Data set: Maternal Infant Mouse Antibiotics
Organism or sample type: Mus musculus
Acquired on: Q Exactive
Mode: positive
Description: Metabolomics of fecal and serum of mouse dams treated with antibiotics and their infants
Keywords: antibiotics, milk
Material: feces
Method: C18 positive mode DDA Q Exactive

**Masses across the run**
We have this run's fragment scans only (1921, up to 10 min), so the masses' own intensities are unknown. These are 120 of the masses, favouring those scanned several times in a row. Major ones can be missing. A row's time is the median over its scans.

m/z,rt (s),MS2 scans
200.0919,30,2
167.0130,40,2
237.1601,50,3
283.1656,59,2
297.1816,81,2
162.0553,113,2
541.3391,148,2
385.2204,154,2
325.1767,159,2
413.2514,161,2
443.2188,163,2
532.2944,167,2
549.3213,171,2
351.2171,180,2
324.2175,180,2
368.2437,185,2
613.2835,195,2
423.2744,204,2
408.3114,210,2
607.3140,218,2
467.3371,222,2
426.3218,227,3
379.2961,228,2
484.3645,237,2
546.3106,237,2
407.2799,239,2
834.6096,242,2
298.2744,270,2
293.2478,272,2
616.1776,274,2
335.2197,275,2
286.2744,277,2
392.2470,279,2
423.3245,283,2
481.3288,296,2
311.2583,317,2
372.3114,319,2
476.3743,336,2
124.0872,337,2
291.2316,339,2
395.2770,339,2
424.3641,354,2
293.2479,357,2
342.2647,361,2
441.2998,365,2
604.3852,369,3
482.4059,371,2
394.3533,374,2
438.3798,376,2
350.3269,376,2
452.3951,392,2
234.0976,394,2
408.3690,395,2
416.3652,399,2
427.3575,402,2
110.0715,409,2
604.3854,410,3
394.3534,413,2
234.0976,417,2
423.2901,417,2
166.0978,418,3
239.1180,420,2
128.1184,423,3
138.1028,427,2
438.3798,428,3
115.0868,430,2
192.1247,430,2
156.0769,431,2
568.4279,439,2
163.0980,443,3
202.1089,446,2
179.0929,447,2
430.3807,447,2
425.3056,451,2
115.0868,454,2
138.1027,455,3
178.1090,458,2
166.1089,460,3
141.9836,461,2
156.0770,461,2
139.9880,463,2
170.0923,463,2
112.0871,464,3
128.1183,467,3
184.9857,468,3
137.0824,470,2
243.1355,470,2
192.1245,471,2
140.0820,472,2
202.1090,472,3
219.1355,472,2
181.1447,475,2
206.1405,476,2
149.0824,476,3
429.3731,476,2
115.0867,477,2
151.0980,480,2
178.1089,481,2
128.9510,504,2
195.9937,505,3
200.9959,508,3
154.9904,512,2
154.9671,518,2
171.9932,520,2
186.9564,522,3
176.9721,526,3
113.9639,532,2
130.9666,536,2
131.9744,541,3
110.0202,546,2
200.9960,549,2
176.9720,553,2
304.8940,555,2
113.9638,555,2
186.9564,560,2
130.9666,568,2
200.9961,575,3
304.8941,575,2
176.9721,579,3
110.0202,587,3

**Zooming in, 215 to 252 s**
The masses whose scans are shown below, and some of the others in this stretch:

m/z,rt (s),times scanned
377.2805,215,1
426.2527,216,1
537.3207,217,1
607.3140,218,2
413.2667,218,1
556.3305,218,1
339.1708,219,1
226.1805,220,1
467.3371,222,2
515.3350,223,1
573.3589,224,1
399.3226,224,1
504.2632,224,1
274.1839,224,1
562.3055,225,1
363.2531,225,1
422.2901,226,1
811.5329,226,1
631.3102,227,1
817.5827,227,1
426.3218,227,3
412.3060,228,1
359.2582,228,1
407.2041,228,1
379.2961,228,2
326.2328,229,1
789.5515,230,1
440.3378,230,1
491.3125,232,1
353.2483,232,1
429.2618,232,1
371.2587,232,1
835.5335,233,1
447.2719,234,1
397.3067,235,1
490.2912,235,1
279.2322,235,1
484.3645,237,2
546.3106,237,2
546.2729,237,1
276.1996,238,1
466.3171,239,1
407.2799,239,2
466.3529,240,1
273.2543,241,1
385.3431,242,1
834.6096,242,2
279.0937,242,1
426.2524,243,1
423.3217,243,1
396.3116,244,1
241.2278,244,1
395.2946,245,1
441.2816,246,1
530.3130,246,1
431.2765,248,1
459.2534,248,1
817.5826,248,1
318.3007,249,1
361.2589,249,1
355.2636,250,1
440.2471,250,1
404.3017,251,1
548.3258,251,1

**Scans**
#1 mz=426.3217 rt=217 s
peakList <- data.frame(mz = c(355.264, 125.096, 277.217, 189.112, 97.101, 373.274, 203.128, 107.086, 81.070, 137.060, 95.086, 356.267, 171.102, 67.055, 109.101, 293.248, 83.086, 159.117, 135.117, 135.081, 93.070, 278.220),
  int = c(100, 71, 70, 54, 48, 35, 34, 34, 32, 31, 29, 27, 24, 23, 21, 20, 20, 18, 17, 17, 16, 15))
Likely formula C24H40O5 ([M+NH4]+, ion C24H44NO5+). Estimated probability 0.88.
Peaks:
67.055 C5H7+
81.070 C6H9+
83.086 C6H11+
93.070 C7H9+
95.086 C7H11+
97.101 C7H13+
107.086 C8H11+
109.101 C8H13+
125.096 C8H13O+
135.081 C9H11O+
135.117 C10H15+
137.060 C8H9O2+
159.117 C12H15+
171.102 C9H15O3+
189.112 C9H17O4+
203.128 C10H19O4+
277.217 C18H29O2+
293.248 C19H33O2+
355.264 C24H35O2+
373.274 C24H37O3+

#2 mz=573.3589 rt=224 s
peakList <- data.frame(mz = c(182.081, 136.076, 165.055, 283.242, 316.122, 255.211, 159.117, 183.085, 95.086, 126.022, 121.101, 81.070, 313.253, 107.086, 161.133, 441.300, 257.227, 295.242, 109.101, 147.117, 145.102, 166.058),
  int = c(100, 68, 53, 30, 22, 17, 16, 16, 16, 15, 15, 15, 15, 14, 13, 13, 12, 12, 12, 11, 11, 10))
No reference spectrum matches. No formula scored well. Low-mass fragments fit 161.133 C12H17+, 159.117 C12H15+, 147.117 C11H15+, 145.102 C11H13+, 136.076 C8H10NO+, 121.101 C9H13+, 109.101 C8H13+, 107.086 C8H11+, 95.086 C7H11+, 81.070 C6H9+.

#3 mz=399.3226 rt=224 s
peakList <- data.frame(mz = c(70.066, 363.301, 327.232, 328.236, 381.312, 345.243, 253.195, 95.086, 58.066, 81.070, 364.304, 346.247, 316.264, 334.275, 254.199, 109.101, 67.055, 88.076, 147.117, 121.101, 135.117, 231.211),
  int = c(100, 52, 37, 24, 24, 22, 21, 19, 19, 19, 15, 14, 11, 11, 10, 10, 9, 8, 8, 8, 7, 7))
Likely formula C22H42N2O4 ([M+H]+, ion C22H43N2O4+). Estimated probability 0.81.
Peaks:
58.066 C3H8N+
67.055 C5H7+
70.066 C4H8N+
81.070 C6H9+
88.076 C4H10NO+
95.086 C7H11+
109.101 C8H13+
121.101 C9H13+
135.117 C10H15+
147.117 C11H15+
253.195 C19H25+
316.264 C21H34NO+
334.275 C21H36NO2+
363.301 C22H39N2O2+
381.312 C22H41N2O3+

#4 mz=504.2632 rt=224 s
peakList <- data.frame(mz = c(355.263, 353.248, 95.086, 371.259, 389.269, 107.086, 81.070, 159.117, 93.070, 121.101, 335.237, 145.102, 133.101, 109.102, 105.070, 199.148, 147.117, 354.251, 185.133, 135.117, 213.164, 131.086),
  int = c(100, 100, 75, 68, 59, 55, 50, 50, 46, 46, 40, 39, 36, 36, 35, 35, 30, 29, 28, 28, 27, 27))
Tentative composition C24H42NO8S+. This spectrum alone may not be enough to confirm it. Estimated probability 0.55.
Peaks:
81.070 C6H9+
93.070 C7H9+
95.086 C7H11+
105.070 C8H9+
107.086 C8H11+
109.102 C8H13+
121.101 C9H13+
131.086 C10H11+
133.101 C10H13+
135.117 C10H15+
145.102 C11H13+
147.117 C11H15+
159.117 C12H15+
185.133 C14H17+
199.148 C15H19+
213.164 C16H21+

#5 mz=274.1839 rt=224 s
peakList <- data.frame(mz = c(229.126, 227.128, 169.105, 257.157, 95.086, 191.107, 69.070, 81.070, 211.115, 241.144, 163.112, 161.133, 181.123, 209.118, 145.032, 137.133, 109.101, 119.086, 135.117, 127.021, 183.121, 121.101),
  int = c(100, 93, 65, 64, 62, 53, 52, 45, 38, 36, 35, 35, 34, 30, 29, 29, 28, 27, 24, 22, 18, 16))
The ion is C14H28NO2S+. Estimated probability 0.93.
Peaks:
69.070 C5H9+
81.070 C6H9+
95.086 C7H11+
109.101 C8H13+
119.086 C9H11+
121.101 C9H13+
127.021 C6H7OS+
135.117 C10H15+
137.133 C10H17+
145.032 C6H9O2S+
161.133 C12H17+
163.112 C11H15O+
169.105 C10H17S+
181.123 C11H17O2+
183.121 C11H19S+
211.115 C12H19OS+
229.126 C12H21O2S+
257.157 C14H25O2S+

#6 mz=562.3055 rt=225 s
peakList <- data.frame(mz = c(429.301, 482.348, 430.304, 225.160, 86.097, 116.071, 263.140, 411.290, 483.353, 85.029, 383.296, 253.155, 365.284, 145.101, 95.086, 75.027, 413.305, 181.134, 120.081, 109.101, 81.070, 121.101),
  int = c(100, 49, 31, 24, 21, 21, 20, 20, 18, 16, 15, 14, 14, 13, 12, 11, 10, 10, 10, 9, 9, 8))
Tentative composition C27H48NO9S+. A better scan would help confirm this.

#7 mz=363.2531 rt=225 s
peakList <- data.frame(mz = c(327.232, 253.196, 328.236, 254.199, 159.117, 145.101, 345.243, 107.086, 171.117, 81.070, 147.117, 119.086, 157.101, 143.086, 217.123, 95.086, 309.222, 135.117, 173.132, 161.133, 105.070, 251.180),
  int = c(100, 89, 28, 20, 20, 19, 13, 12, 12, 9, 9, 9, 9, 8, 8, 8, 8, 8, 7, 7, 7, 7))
The ion is C22H35O4+. Estimated probability 0.99. Class: Steroids and steroid derivatives.
Structure candidates, most likely first:
0.41 Bisnorcholic acid, CC(C(=O)O)C1CCC2C3C(O)CC4CC(O)CCC4(C)C3CC(O)C12C as [M+H-H2O]+
0.12 Dinoravicholic acid, CC(C(=O)O)C1C(O)CC2C3C(O)CC4CC(O)CCC4(C)C3CCC21C as [M+H-H2O]+
0.04 CC1C(=O)OC2CC3C4CCC5CC(O)CCC5(C)C4CC(O)C3(C)C21 as [M+H]+
0.43 other
Peaks:
81.070 C6H9+
95.086 C7H11+
105.070 C8H9+
107.086 C8H11+
119.086 C9H11+
135.117 C10H15+
143.086 C11H11+
145.101 C11H13+
147.117 C11H15+
157.101 C12H13+
159.117 C12H15+
161.133 C12H17+
171.117 C13H15+
173.132 C13H17+
217.123 C14H17O2+
251.180 C19H23+
253.196 C19H25+
309.222 C22H29O+
327.232 C22H31O2+
345.243 C22H33O3+

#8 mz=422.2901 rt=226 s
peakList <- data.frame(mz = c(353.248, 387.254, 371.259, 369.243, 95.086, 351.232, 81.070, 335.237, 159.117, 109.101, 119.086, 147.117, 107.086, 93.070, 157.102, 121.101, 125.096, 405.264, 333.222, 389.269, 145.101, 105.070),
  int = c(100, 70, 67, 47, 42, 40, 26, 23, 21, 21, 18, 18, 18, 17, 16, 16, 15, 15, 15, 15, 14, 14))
Tentative composition C24H40NO5+. This ion alone may not settle the call. Estimated probability 0.83.
Peaks:
81.070 C6H9+
93.070 C7H9+
95.086 C7H11+
105.070 C8H9+
107.086 C8H11+
109.101 C8H13+
119.086 C9H11+
121.101 C9H13+
125.096 C8H13O+
145.101 C11H13+
147.117 C11H15+
157.102 C12H13+
159.117 C12H15+
333.222 C24H29O+
351.232 C24H31O2+
369.243 C24H33O3+
387.254 C24H35O4+
405.264 C24H37O5+

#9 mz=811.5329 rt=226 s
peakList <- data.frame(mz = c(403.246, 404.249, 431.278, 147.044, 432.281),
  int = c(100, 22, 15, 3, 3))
Likely Norcholic acid, CC(CC(=O)O)C1CCC2C3C(O)CC4CC(O)CCC4(C)C3CC(O)C12C or a close isomer (C23H38O5, [2M+Na]+). This ion alone may not settle the call. Estimated probability 0.83.
Peaks:
403.246 C22H36NaO5+
431.278 C24H40NaO5+

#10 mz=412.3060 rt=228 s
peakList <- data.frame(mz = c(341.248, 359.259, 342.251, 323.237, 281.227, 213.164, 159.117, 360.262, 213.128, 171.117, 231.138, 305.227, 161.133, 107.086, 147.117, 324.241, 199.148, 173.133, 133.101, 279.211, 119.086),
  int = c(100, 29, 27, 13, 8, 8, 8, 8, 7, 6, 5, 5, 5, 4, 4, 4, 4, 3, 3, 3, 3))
[M+NH4]+ of C23H38O5; best candidate, uncertain: Norcholic acid, CC(CC(=O)O)C1CCC2C3C(O)CC4CC(O)CCC4(C)C3CC(O)C12C. Estimated probability 0.53.
Structure candidates for C23H38O5 [M+NH4]+, most likely first:
0.53 Norcholic acid, CC(CC(=O)O)C1CCC2C3C(O)CC4CC(O)CCC4(C)C3CC(O)C12C
0.08 CC(CCC(=O)O)C1CCC2C1C(O)CC1C2C(O)CC2CC(O)CCC21C
0.05 CC(CCC(=O)O)C1CCC2C3C(O)CC4CC(O)CCC4C3CC(O)C12C
0.04 Noravicholic acid, CC(CC(=O)O)C1C(O)CC2C3C(O)CC4CC(O)CCC4(C)C3CCC21C
0.04 CC(CCC(=O)O)C1C(O)CC2C1CCC1C2C(O)CC2CC(O)CCC21C
0.26 other
Peaks:
107.086 C8H11+
147.117 C11H15+
159.117 C12H15+
161.133 C12H17+
171.117 C13H15+
213.128 C15H17O+
213.164 C16H21+
281.227 C21H29+
323.237 C23H31O+
341.248 C23H33O2+
359.259 C23H35O3+

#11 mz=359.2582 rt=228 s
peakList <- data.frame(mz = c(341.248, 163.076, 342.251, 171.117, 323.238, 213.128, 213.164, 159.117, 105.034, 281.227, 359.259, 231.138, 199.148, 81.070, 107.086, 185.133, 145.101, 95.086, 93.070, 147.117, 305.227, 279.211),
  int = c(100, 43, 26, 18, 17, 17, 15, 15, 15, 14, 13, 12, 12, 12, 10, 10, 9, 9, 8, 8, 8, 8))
Appears at about the same time as scan 10, and the two masses fit one molecule, C23H38O5, as [M+NH4]+ there and [M+H-2H2O]+ here. That would make the ion C23H35O3+.
Peaks:
81.070 C6H9+
93.070 C7H9+
95.086 C7H11+
105.034 C7H5O+
107.086 C8H11+
145.101 C11H13+
147.117 C11H15+
159.117 C12H15+
163.076 C10H11O2+
171.117 C13H15+
185.133 C14H17+
199.148 C15H19+
213.128 C15H17O+
213.164 C16H21+
231.138 C15H19O2+
279.211 C21H27+
281.227 C21H29+
305.227 C23H29+
323.238 C23H31O+
341.248 C23H33O2+
359.259 precursor

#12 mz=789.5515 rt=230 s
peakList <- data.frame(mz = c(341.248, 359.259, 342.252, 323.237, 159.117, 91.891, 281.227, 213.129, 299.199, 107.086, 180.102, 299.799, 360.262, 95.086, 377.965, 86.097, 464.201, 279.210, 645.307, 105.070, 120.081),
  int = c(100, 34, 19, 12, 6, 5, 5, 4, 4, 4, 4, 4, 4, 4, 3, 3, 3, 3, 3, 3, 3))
Appears at about the same time as scan 9, and together they fit one molecule, C23H38O5, as [2M+Na]+ there and [2M+H]+ here. So this ion is probably C46H77O10+.
Peaks:
159.117 C12H15+
213.129 C15H17O+
281.227 C21H29+
323.237 C23H31O+
341.248 C23H33O2+
359.259 C23H35O3+

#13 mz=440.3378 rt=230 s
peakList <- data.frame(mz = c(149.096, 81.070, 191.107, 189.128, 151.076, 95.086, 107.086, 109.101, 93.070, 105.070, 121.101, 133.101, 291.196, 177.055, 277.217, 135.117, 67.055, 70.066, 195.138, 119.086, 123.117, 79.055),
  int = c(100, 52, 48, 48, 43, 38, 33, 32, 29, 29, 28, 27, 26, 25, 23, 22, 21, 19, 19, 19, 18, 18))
Tentative composition C25H46NO5+. Estimated probability 0.70.
Peaks:
67.055 C5H7+
79.055 C6H7+
81.070 C6H9+
93.070 C7H9+
95.086 C7H11+
105.070 C8H9+
107.086 C8H11+
109.101 C8H13+
119.086 C9H11+
121.101 C9H13+
123.117 C9H15+
133.101 C10H13+
135.117 C10H15+
149.096 C10H13O+
151.076 C9H11O2+
177.055 C10H9O3+
189.128 C13H17O+
191.107 C12H15O2+
195.138 C12H19O2+
277.217 C18H29O2+

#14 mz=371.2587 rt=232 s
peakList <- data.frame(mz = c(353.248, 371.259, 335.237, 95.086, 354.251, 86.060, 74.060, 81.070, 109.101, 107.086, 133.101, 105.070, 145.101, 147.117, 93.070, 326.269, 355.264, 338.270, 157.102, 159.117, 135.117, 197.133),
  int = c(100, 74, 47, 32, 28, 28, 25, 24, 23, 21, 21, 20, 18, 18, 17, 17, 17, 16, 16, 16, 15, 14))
The ion is C24H35O3+. Possibly formed in the source. Estimated probability 1.00.
Peaks:
81.070 C6H9+
93.070 C7H9+
95.086 C7H11+
105.070 C8H9+
107.086 C8H11+
109.101 C8H13+
133.101 C10H13+
135.117 C10H15+
145.101 C11H13+
147.117 C11H15+
157.102 C12H13+
159.117 C12H15+
197.133 C15H17+
335.237 C24H31O+
353.248 C24H33O2+
371.259 precursor

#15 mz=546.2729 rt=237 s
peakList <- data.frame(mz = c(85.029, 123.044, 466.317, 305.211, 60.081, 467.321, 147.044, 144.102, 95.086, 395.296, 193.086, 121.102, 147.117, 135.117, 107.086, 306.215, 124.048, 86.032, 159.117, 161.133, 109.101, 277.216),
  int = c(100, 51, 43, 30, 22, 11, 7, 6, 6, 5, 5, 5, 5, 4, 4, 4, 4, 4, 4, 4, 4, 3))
Likely formula C26H43NO9S ([M+H]+, ion C26H44NO9S+). Estimated probability 0.93.
Structure candidates for C26H43NO9S [M+H]+, most likely first:
0.22 C[N+](C)(C)CC(CC(=O)[O-])OC(=O)CCCCCCCCCCCCc1cc(O)cc(OS(=O)(=O)O)c1 (in silico)
0.78 other
Peaks:
60.081 C3H10N+
85.029 C4H5O2+
95.086 C7H11+
107.086 C8H11+
121.102 C9H13+
123.044 C7H7O2+
135.117 C10H15+
144.102 C7H14NO2+
147.044 C9H7O2+
147.117 C11H15+
193.086 C11H13O3+
305.211 C19H29O3+
466.317 C26H44NO6+

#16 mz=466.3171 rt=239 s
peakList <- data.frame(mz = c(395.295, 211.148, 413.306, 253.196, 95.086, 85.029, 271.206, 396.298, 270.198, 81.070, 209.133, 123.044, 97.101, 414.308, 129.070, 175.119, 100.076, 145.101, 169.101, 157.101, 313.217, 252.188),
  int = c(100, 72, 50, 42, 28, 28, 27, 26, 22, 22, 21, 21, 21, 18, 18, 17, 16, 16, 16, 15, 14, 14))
Tentative composition C26H44NO6+. Estimated probability 0.66.
Peaks:
81.070 C6H9+
85.029 C4H5O2+
95.086 C7H11+
97.101 C7H13+
100.076 C5H10NO+
123.044 C7H7O2+
129.070 C10H9+
145.101 C11H13+
157.101 C12H13+
169.101 C13H13+
209.133 C16H17+
211.148 C16H19+
252.188 C19H24+•
253.196 C19H25+
270.198 C19H26O+•
271.206 C19H27O+

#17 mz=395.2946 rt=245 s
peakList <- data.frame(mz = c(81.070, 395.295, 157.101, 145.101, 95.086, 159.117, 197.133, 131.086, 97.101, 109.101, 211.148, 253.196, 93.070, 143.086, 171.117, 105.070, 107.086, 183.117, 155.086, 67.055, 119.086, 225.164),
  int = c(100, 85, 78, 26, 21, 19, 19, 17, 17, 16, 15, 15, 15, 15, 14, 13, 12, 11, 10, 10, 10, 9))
The ion is C27H39O2+. Estimated probability 1.00.
Peaks:
67.055 C5H7+
81.070 C6H9+
93.070 C7H9+
95.086 C7H11+
97.101 C7H13+
105.070 C8H9+
107.086 C8H11+
109.101 C8H13+
119.086 C9H11+
131.086 C10H11+
143.086 C11H11+
145.101 C11H13+
155.086 C12H11+
157.101 C12H13+
159.117 C12H15+
171.117 C13H15+
183.117 C14H15+
197.133 C15H17+
211.148 C16H19+
225.164 C17H21+
253.196 C19H25+
395.295 precursor

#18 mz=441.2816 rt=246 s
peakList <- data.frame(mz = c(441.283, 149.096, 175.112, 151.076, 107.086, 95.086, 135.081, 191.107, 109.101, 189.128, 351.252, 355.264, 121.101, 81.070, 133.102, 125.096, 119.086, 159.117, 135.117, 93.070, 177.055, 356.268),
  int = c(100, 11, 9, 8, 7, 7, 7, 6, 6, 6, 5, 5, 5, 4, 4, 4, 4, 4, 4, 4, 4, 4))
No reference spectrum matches. No formula scored well. Low-mass fragments fit 159.117 C12H15+, 151.076 C9H11O2+, 149.096 C10H13O+, 135.117 C10H15+, 135.081 C9H11O+, 133.102 C10H13+, 125.096 C8H13O+, 121.101 C9H13+, 119.086 C9H11+, 109.101 C8H13+, 107.086 C8H11+, 95.086 C7H11+, 93.070 C7H9+, 81.070 C6H9+.

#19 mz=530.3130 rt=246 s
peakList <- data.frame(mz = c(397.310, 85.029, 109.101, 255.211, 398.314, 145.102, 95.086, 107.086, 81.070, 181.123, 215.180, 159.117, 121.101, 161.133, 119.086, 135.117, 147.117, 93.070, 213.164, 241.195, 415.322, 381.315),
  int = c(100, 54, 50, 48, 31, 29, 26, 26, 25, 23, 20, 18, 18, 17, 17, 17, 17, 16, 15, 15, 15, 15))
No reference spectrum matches. Tentative formulas, best first: C30H44NO7+, score 0.35. Low-mass fragments fit 161.133 C12H17+, 159.117 C12H15+, 147.117 C11H15+, 145.102 C11H13+, 135.117 C10H15+, 121.101 C9H13+, 119.086 C9H11+, 109.101 C8H13+, 107.086 C8H11+, 95.086 C7H11+, 93.070 C7H9+, 85.029 C4H5O2+, 81.070 C6H9+.

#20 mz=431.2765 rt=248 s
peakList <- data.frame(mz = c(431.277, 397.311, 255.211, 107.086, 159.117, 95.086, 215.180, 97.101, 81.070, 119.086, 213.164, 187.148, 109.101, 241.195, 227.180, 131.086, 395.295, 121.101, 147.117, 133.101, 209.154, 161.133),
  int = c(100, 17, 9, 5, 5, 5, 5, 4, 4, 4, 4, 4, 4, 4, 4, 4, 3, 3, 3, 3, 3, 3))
Tentative composition C24H40NaO5+. Estimated probability 0.88.
Peaks:
81.070 C6H9+
95.086 C7H11+
97.101 C7H13+
107.086 C8H11+
109.101 C8H13+
119.086 C9H11+
121.101 C9H13+
131.086 C10H11+
133.101 C10H13+
147.117 C11H15+
159.117 C12H15+
161.133 C12H17+
187.148 C14H19+
209.154 C13H21O2+
213.164 C16H21+
215.180 C16H23+
227.180 C17H23+
241.195 C18H25+
255.211 C19H27+
431.277 precursor

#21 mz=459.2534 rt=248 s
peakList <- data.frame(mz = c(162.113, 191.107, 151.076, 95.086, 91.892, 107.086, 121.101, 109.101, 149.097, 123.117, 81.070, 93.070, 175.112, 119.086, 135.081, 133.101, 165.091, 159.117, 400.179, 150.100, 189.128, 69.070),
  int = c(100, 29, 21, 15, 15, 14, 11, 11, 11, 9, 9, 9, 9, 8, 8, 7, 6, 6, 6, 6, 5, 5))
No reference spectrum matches. Tentative formulas, best first: C22H39N2O6S+, score 0.15. Low-mass fragments fit 165.091 C10H13O2+, 162.113 C7H16NO3+, 159.117 C12H15+, 151.076 C9H11O2+, 149.097 C10H13O+, 135.081 C9H11O+, 133.101 C10H13+, 123.117 C9H15+, 121.101 C9H13+, 119.086 C9H11+, 109.101 C8H13+, 107.086 C8H11+, 95.086 C7H11+, 93.070 C7H9+, 81.070 C6H9+, 69.070 C5H9+.

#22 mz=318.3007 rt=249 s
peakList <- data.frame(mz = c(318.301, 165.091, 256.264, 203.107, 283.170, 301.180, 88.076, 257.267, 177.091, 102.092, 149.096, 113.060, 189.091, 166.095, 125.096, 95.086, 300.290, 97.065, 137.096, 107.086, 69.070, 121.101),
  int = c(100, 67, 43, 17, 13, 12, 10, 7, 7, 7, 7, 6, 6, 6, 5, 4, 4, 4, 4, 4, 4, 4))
The ion is C18H40NO3+.

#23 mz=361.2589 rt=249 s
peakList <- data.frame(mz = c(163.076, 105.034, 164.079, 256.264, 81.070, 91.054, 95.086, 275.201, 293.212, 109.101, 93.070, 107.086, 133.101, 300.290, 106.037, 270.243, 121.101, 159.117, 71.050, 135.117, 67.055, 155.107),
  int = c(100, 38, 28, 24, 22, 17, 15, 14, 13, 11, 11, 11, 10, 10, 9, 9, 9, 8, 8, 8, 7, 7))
Tentatively the lipid FA 18:1;O4 methyl ester (C19H36O6, [M+H]+). Estimated probability 0.55.
Peaks:
67.055 C5H7+
71.050 C4H7O+
81.070 C6H9+
91.054 C7H7+
93.070 C7H9+
95.086 C7H11+
105.034 C7H5O+
107.086 C8H11+
109.101 C8H13+
121.101 C9H13+
133.101 C10H13+
135.117 C10H15+
155.107 C9H15O2+
159.117 C12H15+
163.076 C10H11O2+
275.201 C18H27O2+
293.212 C18H29O3+

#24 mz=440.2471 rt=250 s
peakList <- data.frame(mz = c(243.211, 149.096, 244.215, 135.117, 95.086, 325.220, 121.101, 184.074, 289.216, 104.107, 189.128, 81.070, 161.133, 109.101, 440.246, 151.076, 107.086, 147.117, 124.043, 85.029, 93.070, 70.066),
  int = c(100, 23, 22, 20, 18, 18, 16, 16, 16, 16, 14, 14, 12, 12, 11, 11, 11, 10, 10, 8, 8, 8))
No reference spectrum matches. Tentative formulas, best first: C23H38NO5S+, score 0.89. Assuming C23H38NO5S+: assigned ions: 325.220 C19H33O2S+, 289.216 C19H29O2+, 243.211 C18H27+, 189.128 C13H17O+, 161.133 C12H17+, 151.076 C9H11O2+, 149.096 C10H13O+, 147.117 C11H15+, 135.117 C10H15+, 124.043 C3H10NO2S+, 121.101 C9H13+, 109.101 C8H13+, 107.086 C8H11+, 104.107 C5H14NO+, 95.086 C7H11+, 93.070 C7H9+, 85.029 C4H5O2+, 81.070 C6H9+, 70.066 C4H8N+.

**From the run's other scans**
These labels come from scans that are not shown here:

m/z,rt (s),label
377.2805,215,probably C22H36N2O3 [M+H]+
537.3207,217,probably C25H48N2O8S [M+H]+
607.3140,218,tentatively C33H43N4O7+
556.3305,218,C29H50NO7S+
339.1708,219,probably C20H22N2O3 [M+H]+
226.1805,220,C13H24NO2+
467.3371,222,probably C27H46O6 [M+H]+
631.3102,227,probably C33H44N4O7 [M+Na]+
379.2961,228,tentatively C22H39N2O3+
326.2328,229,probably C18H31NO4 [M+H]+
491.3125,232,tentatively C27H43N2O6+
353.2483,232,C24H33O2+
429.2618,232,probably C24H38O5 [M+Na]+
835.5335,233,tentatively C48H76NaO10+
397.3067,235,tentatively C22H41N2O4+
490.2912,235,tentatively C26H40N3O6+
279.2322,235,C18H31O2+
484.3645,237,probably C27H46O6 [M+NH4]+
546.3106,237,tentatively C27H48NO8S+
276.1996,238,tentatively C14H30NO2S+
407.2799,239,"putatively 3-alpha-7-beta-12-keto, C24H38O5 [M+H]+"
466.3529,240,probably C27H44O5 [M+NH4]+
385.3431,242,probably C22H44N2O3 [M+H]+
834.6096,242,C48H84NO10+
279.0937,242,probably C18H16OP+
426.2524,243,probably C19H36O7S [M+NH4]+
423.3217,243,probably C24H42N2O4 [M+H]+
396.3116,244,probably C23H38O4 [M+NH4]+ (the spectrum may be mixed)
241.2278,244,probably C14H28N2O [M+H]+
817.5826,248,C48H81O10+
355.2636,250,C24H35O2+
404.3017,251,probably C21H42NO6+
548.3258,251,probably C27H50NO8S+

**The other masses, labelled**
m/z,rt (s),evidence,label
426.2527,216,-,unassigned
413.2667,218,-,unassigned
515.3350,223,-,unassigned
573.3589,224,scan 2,unassigned
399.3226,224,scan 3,probably C22H42N2O4 [M+H]+
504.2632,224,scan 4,tentatively C24H42NO8S+
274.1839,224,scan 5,C14H28NO2S+
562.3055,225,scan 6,tentatively C27H48NO9S+
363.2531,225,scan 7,C22H35O4+
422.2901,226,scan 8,tentatively C24H40NO5+
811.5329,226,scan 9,"likely Norcholic acid or an isomer, C23H38O5 [2M+Na]+"
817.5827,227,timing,probably [2M+H]+ of the molecule that gives 426.3218 (C24H40O5)
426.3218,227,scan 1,probably C24H40O5 [M+NH4]+
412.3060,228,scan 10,"tentatively Norcholic acid, C23H38O5 [M+NH4]+"
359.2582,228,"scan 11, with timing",probably [M+H-2H2O]+ of the molecule that gives 412.3060 (tentatively Norcholic acid)
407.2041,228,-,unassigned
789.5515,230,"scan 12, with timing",probably [2M+H]+ of the molecule that gives 811.5329 (likely Norcholic acid or an isomer)
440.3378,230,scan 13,tentatively C25H46NO5+
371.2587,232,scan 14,C24H35O3+
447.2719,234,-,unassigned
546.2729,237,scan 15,probably C26H43NO9S [M+H]+
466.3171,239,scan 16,tentatively C26H44NO6+
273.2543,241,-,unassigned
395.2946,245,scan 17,C27H39O2+
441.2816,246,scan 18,unassigned
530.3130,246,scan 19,unassigned
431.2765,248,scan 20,tentatively C24H40NaO5+
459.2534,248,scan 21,unassigned
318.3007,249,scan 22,probably C18H40NO3+
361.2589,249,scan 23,"tentatively FA 18:1;O4 methyl ester, C19H36O6 [M+H]+"
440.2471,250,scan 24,unassigned

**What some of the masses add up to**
- At 226 s, 2 masses probably come from one molecule, likely Norcholic acid or an isomer (C23H38O5): 811.5329 [2M+Na]+ and 789.5515 [2M+H]+.
- At 227 s, 2 masses probably come from one molecule, C24H40O5: 426.3218 [M+NH4]+ and 817.5827 [2M+H]+.
- At 228 s, 2 masses probably come from one molecule, tentatively Norcholic acid (C23H38O5): 412.3060 [M+NH4]+ and 359.2582 [M+H-2H2O]+.